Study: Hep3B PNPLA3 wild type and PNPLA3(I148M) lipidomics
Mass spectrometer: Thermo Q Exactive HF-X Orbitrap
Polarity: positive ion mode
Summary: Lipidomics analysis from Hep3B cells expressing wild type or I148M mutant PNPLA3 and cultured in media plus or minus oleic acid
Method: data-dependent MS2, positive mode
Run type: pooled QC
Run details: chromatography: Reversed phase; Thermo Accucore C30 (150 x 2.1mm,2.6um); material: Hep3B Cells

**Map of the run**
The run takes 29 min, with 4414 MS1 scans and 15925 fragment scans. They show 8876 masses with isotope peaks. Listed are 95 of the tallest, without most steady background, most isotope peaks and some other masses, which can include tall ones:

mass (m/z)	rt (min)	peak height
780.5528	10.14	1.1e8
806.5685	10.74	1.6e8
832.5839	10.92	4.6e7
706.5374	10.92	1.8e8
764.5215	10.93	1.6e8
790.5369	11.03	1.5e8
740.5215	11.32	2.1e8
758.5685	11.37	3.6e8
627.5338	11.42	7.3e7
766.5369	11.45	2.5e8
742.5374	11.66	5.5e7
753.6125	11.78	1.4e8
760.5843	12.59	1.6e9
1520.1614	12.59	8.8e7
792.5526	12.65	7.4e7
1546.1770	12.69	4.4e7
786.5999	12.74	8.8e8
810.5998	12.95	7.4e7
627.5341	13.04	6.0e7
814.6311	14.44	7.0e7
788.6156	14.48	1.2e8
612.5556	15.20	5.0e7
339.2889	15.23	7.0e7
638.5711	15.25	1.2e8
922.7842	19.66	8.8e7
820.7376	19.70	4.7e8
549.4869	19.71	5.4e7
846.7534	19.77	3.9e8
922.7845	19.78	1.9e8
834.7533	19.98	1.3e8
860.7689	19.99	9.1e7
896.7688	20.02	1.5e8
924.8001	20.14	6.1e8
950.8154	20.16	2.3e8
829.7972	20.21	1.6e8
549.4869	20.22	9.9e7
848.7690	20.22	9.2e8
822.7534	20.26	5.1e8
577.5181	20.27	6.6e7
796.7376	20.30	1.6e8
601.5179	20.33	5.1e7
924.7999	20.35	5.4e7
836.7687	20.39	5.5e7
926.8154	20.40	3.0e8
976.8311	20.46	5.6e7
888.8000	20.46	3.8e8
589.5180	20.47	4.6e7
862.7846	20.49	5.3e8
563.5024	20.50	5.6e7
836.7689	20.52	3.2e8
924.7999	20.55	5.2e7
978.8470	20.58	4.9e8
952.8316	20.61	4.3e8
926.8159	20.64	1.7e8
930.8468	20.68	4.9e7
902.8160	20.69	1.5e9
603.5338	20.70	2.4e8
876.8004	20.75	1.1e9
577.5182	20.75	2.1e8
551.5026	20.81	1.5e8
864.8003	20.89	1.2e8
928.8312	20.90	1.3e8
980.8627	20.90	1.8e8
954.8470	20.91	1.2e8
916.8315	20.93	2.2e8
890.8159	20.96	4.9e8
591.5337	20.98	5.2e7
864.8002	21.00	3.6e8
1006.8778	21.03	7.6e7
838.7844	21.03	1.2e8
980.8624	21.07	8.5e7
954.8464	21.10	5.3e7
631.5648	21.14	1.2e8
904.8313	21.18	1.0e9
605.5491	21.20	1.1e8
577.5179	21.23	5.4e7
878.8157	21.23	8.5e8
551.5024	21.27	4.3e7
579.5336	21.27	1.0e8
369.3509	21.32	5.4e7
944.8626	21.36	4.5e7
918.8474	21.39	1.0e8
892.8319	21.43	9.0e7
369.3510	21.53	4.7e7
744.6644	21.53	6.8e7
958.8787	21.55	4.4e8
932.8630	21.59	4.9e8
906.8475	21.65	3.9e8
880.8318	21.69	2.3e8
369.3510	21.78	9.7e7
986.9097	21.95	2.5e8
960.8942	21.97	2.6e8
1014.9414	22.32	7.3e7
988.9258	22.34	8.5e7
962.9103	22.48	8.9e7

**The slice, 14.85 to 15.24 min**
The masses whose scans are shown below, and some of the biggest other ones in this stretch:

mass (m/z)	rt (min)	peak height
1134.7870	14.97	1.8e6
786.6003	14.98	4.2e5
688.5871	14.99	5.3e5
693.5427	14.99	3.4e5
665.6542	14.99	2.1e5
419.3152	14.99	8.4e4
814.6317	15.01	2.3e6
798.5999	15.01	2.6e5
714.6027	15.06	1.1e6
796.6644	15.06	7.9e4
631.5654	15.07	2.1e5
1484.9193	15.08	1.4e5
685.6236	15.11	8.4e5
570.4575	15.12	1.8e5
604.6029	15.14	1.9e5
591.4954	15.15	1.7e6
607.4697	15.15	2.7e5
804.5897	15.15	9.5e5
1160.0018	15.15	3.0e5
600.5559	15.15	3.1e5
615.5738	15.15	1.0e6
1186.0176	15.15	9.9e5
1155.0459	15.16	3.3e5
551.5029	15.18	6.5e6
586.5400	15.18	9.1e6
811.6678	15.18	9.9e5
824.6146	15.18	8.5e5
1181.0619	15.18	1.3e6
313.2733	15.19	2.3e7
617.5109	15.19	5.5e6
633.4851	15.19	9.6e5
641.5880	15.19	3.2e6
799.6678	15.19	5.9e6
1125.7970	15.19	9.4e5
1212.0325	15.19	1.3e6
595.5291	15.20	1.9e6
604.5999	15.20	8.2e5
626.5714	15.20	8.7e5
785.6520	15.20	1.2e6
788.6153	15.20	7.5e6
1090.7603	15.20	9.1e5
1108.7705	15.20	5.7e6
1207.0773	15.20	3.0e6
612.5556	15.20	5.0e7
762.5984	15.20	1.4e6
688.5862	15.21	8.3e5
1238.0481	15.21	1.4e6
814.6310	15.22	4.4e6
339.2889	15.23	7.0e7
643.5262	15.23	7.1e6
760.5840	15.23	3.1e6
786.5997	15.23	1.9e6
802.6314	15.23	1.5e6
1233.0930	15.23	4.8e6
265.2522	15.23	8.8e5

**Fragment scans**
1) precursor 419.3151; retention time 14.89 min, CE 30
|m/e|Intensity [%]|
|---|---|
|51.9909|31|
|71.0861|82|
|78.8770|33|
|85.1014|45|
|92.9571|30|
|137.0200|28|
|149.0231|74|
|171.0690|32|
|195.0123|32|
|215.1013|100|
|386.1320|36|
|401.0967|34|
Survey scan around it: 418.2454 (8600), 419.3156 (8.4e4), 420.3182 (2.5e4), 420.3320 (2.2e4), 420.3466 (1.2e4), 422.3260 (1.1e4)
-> Ion C26H43O4+, likely [M+H]+ of C26H42O4; structure open. Much of the strong signal is not assigned to this ion.

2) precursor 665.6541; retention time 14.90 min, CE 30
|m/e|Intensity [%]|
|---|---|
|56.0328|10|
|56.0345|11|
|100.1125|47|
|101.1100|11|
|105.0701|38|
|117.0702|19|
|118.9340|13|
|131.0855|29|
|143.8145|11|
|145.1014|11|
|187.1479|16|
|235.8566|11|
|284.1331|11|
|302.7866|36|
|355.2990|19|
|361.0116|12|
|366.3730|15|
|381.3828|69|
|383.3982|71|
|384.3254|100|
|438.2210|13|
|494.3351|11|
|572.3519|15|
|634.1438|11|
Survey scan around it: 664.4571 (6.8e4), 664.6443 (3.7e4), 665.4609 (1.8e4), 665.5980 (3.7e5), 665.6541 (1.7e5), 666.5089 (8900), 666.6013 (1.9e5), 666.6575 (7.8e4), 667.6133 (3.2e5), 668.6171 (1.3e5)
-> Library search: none. No confident formula. The spectrum may be mixed.

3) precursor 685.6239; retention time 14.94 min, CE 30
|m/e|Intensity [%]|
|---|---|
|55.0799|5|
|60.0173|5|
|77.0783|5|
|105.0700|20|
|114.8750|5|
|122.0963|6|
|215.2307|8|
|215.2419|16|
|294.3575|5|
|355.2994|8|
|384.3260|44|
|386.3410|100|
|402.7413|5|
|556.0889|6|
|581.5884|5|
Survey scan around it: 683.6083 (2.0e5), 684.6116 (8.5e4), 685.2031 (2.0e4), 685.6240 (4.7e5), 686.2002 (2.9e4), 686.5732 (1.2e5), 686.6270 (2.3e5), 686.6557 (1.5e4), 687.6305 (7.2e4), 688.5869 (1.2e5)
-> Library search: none. No confident formula.

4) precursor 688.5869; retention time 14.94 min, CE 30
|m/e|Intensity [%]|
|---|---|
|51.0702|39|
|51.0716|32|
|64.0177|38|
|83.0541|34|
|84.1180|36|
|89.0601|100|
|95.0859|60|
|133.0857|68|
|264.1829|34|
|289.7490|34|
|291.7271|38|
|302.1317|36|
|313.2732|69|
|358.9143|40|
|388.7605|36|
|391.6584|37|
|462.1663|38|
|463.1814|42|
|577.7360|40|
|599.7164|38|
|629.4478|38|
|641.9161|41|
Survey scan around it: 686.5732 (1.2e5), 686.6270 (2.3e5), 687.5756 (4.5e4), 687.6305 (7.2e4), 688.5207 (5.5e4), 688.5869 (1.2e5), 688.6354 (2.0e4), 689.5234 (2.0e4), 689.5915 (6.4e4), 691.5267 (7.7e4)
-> Tentative composition C43H78NO5+. Much of the strong signal is not assigned to this ion.

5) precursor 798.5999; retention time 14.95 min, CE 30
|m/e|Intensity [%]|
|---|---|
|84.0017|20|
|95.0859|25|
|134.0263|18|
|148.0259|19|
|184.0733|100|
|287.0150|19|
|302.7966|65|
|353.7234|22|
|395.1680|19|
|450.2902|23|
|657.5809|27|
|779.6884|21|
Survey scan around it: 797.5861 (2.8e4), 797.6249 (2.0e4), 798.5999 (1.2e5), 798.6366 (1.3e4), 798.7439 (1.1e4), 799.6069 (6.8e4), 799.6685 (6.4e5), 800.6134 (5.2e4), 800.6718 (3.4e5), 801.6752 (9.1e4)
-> Tentative composition C45H85NO8P+.

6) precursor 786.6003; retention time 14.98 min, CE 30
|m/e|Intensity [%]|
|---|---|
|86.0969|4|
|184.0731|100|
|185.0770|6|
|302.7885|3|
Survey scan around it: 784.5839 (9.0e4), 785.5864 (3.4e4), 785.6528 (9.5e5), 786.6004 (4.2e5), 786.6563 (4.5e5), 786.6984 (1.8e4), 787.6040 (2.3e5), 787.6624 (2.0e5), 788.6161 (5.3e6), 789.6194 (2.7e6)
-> Ion formula C44H85NO8P+; adduct and structure open. Likely class: Glycerophospholipids.
Peak formulas, by exact mass:
  m/z 184.0731 C5H15NO4P+

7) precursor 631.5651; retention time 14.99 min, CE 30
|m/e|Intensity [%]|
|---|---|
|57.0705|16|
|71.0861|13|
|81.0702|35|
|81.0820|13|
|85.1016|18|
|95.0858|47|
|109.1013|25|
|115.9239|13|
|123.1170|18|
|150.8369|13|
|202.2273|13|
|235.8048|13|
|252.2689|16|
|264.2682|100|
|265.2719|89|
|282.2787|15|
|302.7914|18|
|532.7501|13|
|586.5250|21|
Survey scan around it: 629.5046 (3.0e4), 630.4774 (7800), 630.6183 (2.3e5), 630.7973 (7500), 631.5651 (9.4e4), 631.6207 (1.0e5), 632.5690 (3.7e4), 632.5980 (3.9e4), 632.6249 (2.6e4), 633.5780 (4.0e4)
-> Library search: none. No confident formula. The spectrum may be mixed.

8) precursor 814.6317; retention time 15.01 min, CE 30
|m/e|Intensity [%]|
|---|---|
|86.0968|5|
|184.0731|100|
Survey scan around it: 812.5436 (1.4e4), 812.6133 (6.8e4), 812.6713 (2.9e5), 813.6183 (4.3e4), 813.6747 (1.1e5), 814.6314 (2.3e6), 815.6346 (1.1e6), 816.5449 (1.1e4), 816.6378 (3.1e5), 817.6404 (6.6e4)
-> Ion C46H89NO8P+, likely [M+H]+ of C46H88NO8P; structure open. Likely class: Glycerophospholipids.
Peak formulas, by exact mass:
  m/z 86.0968 C5H12N+
  m/z 184.0731 C5H15NO4P+

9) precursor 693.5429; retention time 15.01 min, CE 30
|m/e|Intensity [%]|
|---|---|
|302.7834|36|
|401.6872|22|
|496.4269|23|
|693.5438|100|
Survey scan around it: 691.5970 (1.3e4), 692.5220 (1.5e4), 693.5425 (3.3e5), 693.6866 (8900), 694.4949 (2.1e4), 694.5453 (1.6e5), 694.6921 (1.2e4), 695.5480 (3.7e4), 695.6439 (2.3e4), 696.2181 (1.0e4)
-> Tentative composition C43H74NaO5+. Another ion of the same compound would help confirm this.

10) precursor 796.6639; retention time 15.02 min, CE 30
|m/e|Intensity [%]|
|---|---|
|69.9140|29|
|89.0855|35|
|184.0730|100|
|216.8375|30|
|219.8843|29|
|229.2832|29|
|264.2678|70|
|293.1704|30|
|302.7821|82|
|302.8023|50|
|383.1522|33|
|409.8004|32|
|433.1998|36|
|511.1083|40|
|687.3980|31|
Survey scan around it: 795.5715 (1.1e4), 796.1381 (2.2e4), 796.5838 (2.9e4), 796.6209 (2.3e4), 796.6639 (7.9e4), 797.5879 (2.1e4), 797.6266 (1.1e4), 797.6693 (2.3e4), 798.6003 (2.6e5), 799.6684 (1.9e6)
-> The fragments point to hexosylceramide: HexCer 18:1;O2/23:1, C47H89NO8, [M+H]+.

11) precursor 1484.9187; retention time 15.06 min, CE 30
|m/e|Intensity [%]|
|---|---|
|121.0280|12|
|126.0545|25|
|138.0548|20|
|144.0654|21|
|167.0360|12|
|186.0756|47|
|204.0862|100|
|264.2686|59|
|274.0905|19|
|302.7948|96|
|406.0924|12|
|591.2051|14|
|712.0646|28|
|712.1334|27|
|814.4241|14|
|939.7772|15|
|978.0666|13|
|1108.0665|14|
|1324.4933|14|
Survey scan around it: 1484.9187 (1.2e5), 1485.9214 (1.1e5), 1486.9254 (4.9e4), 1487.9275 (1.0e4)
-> Tentative composition C73H134N3O27+. This spectrum alone may not be enough to confirm it.
Peak formulas, by exact mass:
  m/z 121.0280 C7H5O2+
  m/z 126.0545 C6H8NO2+
  m/z 138.0548 C7H8NO2+
  m/z 144.0654 C6H10NO3+
  m/z 186.0756 C8H12NO4+
  m/z 204.0862 C8H14NO5+
  m/z 264.2686 C18H34N+
  m/z 406.0924 C22H16NO7+
Chance of each structure for C73H133N3O27 [M+H]+:
  CCCCCCCCCCCCCC=CC(O)C(COC1OC(CO)C(OC2OC(CO)C(OC3OC(CO)C(O)C(O)C3NC(C)=O)C(OC3(C(=O)O)CC(O)C(NC(=O)CO)C(C(O)C(O)CO)O3)C2O)C(O)C1O)NC(=O)CCCCCCCCCCCCCCCCCCCCCCC: 0.35
  not listed: 0.65

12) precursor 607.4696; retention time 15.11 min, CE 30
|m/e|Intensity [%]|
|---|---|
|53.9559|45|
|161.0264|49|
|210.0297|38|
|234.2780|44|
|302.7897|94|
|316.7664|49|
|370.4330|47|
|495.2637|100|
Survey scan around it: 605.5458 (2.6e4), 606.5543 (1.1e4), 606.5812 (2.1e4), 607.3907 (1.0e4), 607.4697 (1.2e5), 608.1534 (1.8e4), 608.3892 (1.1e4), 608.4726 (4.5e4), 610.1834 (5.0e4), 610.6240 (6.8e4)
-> Tentative composition C35H68KO5+. Another ion of the same compound would help confirm this. Much of the strong signal is not assigned to this ion.

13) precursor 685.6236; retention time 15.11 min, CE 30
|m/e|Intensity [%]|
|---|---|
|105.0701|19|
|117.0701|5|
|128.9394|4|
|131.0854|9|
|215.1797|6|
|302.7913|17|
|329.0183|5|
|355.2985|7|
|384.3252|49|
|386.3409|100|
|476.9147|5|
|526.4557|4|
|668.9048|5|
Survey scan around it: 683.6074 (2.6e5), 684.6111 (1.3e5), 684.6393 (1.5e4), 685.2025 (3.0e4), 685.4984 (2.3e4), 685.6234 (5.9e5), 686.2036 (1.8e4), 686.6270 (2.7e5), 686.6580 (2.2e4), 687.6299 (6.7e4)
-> Tentative composition C44H81N2O3+.

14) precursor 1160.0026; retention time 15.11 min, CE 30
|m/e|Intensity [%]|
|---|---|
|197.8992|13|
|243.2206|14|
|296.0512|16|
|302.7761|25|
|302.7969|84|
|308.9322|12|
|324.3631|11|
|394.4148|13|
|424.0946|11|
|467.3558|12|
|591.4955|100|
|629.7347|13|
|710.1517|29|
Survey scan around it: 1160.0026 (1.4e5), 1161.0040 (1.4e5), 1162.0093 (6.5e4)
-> Elutes with scan 12, and together they fit one molecule, C35H68O5, as [M+K]+ there and [2M+Na]+ here. So this ion is probably C70H136NaO10+.

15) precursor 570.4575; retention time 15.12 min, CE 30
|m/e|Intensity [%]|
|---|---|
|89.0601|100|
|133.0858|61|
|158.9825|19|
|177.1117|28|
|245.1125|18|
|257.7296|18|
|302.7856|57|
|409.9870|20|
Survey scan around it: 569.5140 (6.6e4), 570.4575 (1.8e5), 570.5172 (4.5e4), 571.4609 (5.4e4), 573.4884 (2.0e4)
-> Tentative composition C29H64NO9+. This spectrum alone may not be enough to confirm it.
Peak formulas, by exact mass:
  m/z 89.0601 C4H9O2+
  m/z 133.0858 C6H13O3+
  m/z 177.1117 C8H17O4+

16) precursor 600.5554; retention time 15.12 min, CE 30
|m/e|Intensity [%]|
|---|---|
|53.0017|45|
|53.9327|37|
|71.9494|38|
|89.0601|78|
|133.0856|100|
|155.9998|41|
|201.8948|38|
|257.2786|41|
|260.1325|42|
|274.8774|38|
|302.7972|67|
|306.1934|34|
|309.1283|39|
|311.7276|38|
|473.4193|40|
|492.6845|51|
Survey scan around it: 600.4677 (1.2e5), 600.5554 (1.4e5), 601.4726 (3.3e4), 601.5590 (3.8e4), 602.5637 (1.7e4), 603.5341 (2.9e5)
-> Tentative composition C36H74NO5+. Much of the strong signal is not assigned to this ion.

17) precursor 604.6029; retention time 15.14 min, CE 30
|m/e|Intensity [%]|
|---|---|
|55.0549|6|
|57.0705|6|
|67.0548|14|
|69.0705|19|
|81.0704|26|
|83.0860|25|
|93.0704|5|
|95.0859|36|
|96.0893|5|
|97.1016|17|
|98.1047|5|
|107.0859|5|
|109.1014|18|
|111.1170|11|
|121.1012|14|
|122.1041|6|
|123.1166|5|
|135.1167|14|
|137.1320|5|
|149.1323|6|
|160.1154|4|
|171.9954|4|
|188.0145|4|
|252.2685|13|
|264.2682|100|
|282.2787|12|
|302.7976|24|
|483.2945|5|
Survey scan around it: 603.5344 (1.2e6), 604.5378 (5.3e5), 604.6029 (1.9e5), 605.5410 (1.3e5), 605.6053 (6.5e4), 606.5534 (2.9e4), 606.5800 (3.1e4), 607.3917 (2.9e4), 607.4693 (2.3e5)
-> Tentative composition C40H78NO2+. The spectrum may be mixed.
Peak formulas, by exact mass:
  m/z 55.0549 C4H7+
  m/z 57.0705 C4H9+
  m/z 67.0548 C5H7+
  m/z 69.0705 C5H9+
  m/z 81.0704 C6H9+
  m/z 83.0860 C6H11+
  m/z 93.0704 C7H9+
  m/z 95.0859 C7H11+
  m/z 97.1016 C7H13+
  m/z 107.0859 C8H11+
  m/z 109.1014 C8H13+
  m/z 111.1170 C8H15+
  m/z 121.1012 C9H13+
  m/z 123.1166 C9H15+
  m/z 135.1167 C10H15+
  m/z 137.1320 C10H17+
  m/z 149.1323 C11H17+
  m/z 252.2685 C17H34N+

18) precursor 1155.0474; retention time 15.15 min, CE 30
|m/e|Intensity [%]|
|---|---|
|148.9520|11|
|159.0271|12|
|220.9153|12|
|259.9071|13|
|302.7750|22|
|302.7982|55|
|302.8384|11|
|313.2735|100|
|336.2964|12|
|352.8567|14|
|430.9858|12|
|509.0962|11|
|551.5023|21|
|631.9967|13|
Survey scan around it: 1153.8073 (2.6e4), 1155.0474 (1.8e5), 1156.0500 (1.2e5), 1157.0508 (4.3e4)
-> Tentative composition C70H140NO10+. Another ion of the same compound would help confirm this. Much of the strong signal is not assigned to this ion.

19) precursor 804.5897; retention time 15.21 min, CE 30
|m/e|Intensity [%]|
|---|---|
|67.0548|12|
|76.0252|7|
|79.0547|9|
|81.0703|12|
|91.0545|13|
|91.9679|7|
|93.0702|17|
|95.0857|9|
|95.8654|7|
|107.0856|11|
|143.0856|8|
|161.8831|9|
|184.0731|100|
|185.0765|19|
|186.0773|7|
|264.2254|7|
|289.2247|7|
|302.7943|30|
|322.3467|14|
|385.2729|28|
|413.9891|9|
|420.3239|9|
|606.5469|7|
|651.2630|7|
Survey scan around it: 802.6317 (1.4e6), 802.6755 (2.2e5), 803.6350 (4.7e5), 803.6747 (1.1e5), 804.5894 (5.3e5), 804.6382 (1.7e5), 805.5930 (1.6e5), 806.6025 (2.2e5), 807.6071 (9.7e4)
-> Tentative composition C47H83NO7P+. Likely class: Glycerophospholipids.
Peak formulas, by exact mass:
  m/z 67.0548 C5H7+
  m/z 79.0547 C6H7+
  m/z 81.0703 C6H9+
  m/z 91.0545 C7H7+
  m/z 93.0702 C7H9+
  m/z 95.0857 C7H11+
  m/z 107.0856 C8H11+
  m/z 143.0856 C11H11+
  m/z 184.0731 C5H15NO4P+
  m/z 322.3467 C22H44N+
  m/z 385.2729 C18H42O6P+
  m/z 420.3239 C22H47NO4P+
  m/z 606.5469 C38H72NO4+

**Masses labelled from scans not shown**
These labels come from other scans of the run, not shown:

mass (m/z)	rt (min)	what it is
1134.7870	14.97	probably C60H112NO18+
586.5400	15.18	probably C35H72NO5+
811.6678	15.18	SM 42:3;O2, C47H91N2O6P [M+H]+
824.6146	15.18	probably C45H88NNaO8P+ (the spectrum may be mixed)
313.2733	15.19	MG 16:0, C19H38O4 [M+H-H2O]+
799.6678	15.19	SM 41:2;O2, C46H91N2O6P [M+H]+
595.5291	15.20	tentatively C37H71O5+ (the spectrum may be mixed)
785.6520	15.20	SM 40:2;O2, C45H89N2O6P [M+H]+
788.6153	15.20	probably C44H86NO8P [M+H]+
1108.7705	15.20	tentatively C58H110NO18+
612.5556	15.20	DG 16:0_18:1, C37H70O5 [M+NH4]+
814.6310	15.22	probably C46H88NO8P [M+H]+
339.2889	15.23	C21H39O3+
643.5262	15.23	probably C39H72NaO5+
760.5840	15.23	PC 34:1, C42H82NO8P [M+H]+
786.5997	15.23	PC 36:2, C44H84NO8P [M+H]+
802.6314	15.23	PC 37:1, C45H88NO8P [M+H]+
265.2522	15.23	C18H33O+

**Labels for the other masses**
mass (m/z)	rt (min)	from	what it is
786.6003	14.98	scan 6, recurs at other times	C44H85NO8P+ (perhaps background, or a peak's tail)
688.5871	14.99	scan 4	tentatively C43H78NO5+ (the spectrum may be mixed)
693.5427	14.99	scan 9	tentatively C43H74NaO5+
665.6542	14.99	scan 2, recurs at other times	no label (perhaps background, or a peak's tail)
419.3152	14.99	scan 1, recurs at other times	probably C26H42O4 [M+H]+ (the spectrum may be mixed) (perhaps background, or a peak's tail)
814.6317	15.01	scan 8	probably C46H88NO8P [M+H]+
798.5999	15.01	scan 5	tentatively C45H85NO8P+
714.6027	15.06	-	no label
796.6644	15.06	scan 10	HexCer 18:1;O2/23:1, C47H89NO8 [M+H]+
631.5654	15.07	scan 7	no label
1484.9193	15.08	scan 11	tentatively C73H134N3O27+
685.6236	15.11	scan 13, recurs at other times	tentatively C44H81N2O3+ (perhaps background, or a peak's tail)
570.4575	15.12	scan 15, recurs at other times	tentatively C29H64NO9+ (perhaps background, or a peak's tail)
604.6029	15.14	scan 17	tentatively C40H78NO2+ (the spectrum may be mixed)
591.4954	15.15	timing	probably [M+Na]+ of the molecule that gives 607.4697 (tentatively C35H68O5)
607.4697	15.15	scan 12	tentatively C35H68KO5+ (the spectrum may be mixed), which with 591.4954 and 1160.0018 fits [M+K]+ of C35H68O5
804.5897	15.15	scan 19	tentatively C47H83NO7P+
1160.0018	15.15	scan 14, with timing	probably [2M+Na]+ of the molecule that gives 607.4697 (tentatively C35H68O5)
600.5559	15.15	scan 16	tentatively C36H74NO5+ (the spectrum may be mixed)
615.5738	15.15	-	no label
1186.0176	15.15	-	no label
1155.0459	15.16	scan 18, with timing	probably [2M+NH4]+ of the molecule that gives 586.5400 (C35H68O5)
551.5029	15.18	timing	probably [M+H-H2O]+ of the molecule that gives 586.5400 (C35H68O5)
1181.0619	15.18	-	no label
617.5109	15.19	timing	probably [M+Na]+ of the molecule that gives 612.5556 (DG 16:0_18:1)
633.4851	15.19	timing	probably [M+K]+ of the molecule that gives 612.5556 (DG 16:0_18:1)
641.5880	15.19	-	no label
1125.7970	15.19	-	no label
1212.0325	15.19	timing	probably [2M+Na]+ of the molecule that gives 612.5556 (DG 16:0_18:1)
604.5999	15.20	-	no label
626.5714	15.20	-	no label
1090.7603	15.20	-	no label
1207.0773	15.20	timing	probably [2M+NH4]+ of the molecule that gives 612.5556 (DG 16:0_18:1)
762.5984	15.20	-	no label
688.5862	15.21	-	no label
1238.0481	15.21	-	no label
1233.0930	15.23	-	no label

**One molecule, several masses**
- At 15.15 min, 3 masses probably come from one molecule, C35H68O5: 607.4697 [M+K]+, 591.4954 [M+Na]+ and 1160.0018 [2M+Na]+.
- At 15.18 min, 3 masses probably come from one molecule, C35H68O5: 586.5400 [M+NH4]+, 551.5029 [M+H-H2O]+ and 1155.0459 [2M+NH4]+.
- At 15.20 min, 5 masses probably come from one molecule, DG 16:0_18:1 (C37H70O5): 612.5556 [M+NH4]+, 617.5109 [M+Na]+, 633.4851 [M+K]+, 1212.0325 [2M+Na]+ and 1207.0773 [2M+NH4]+.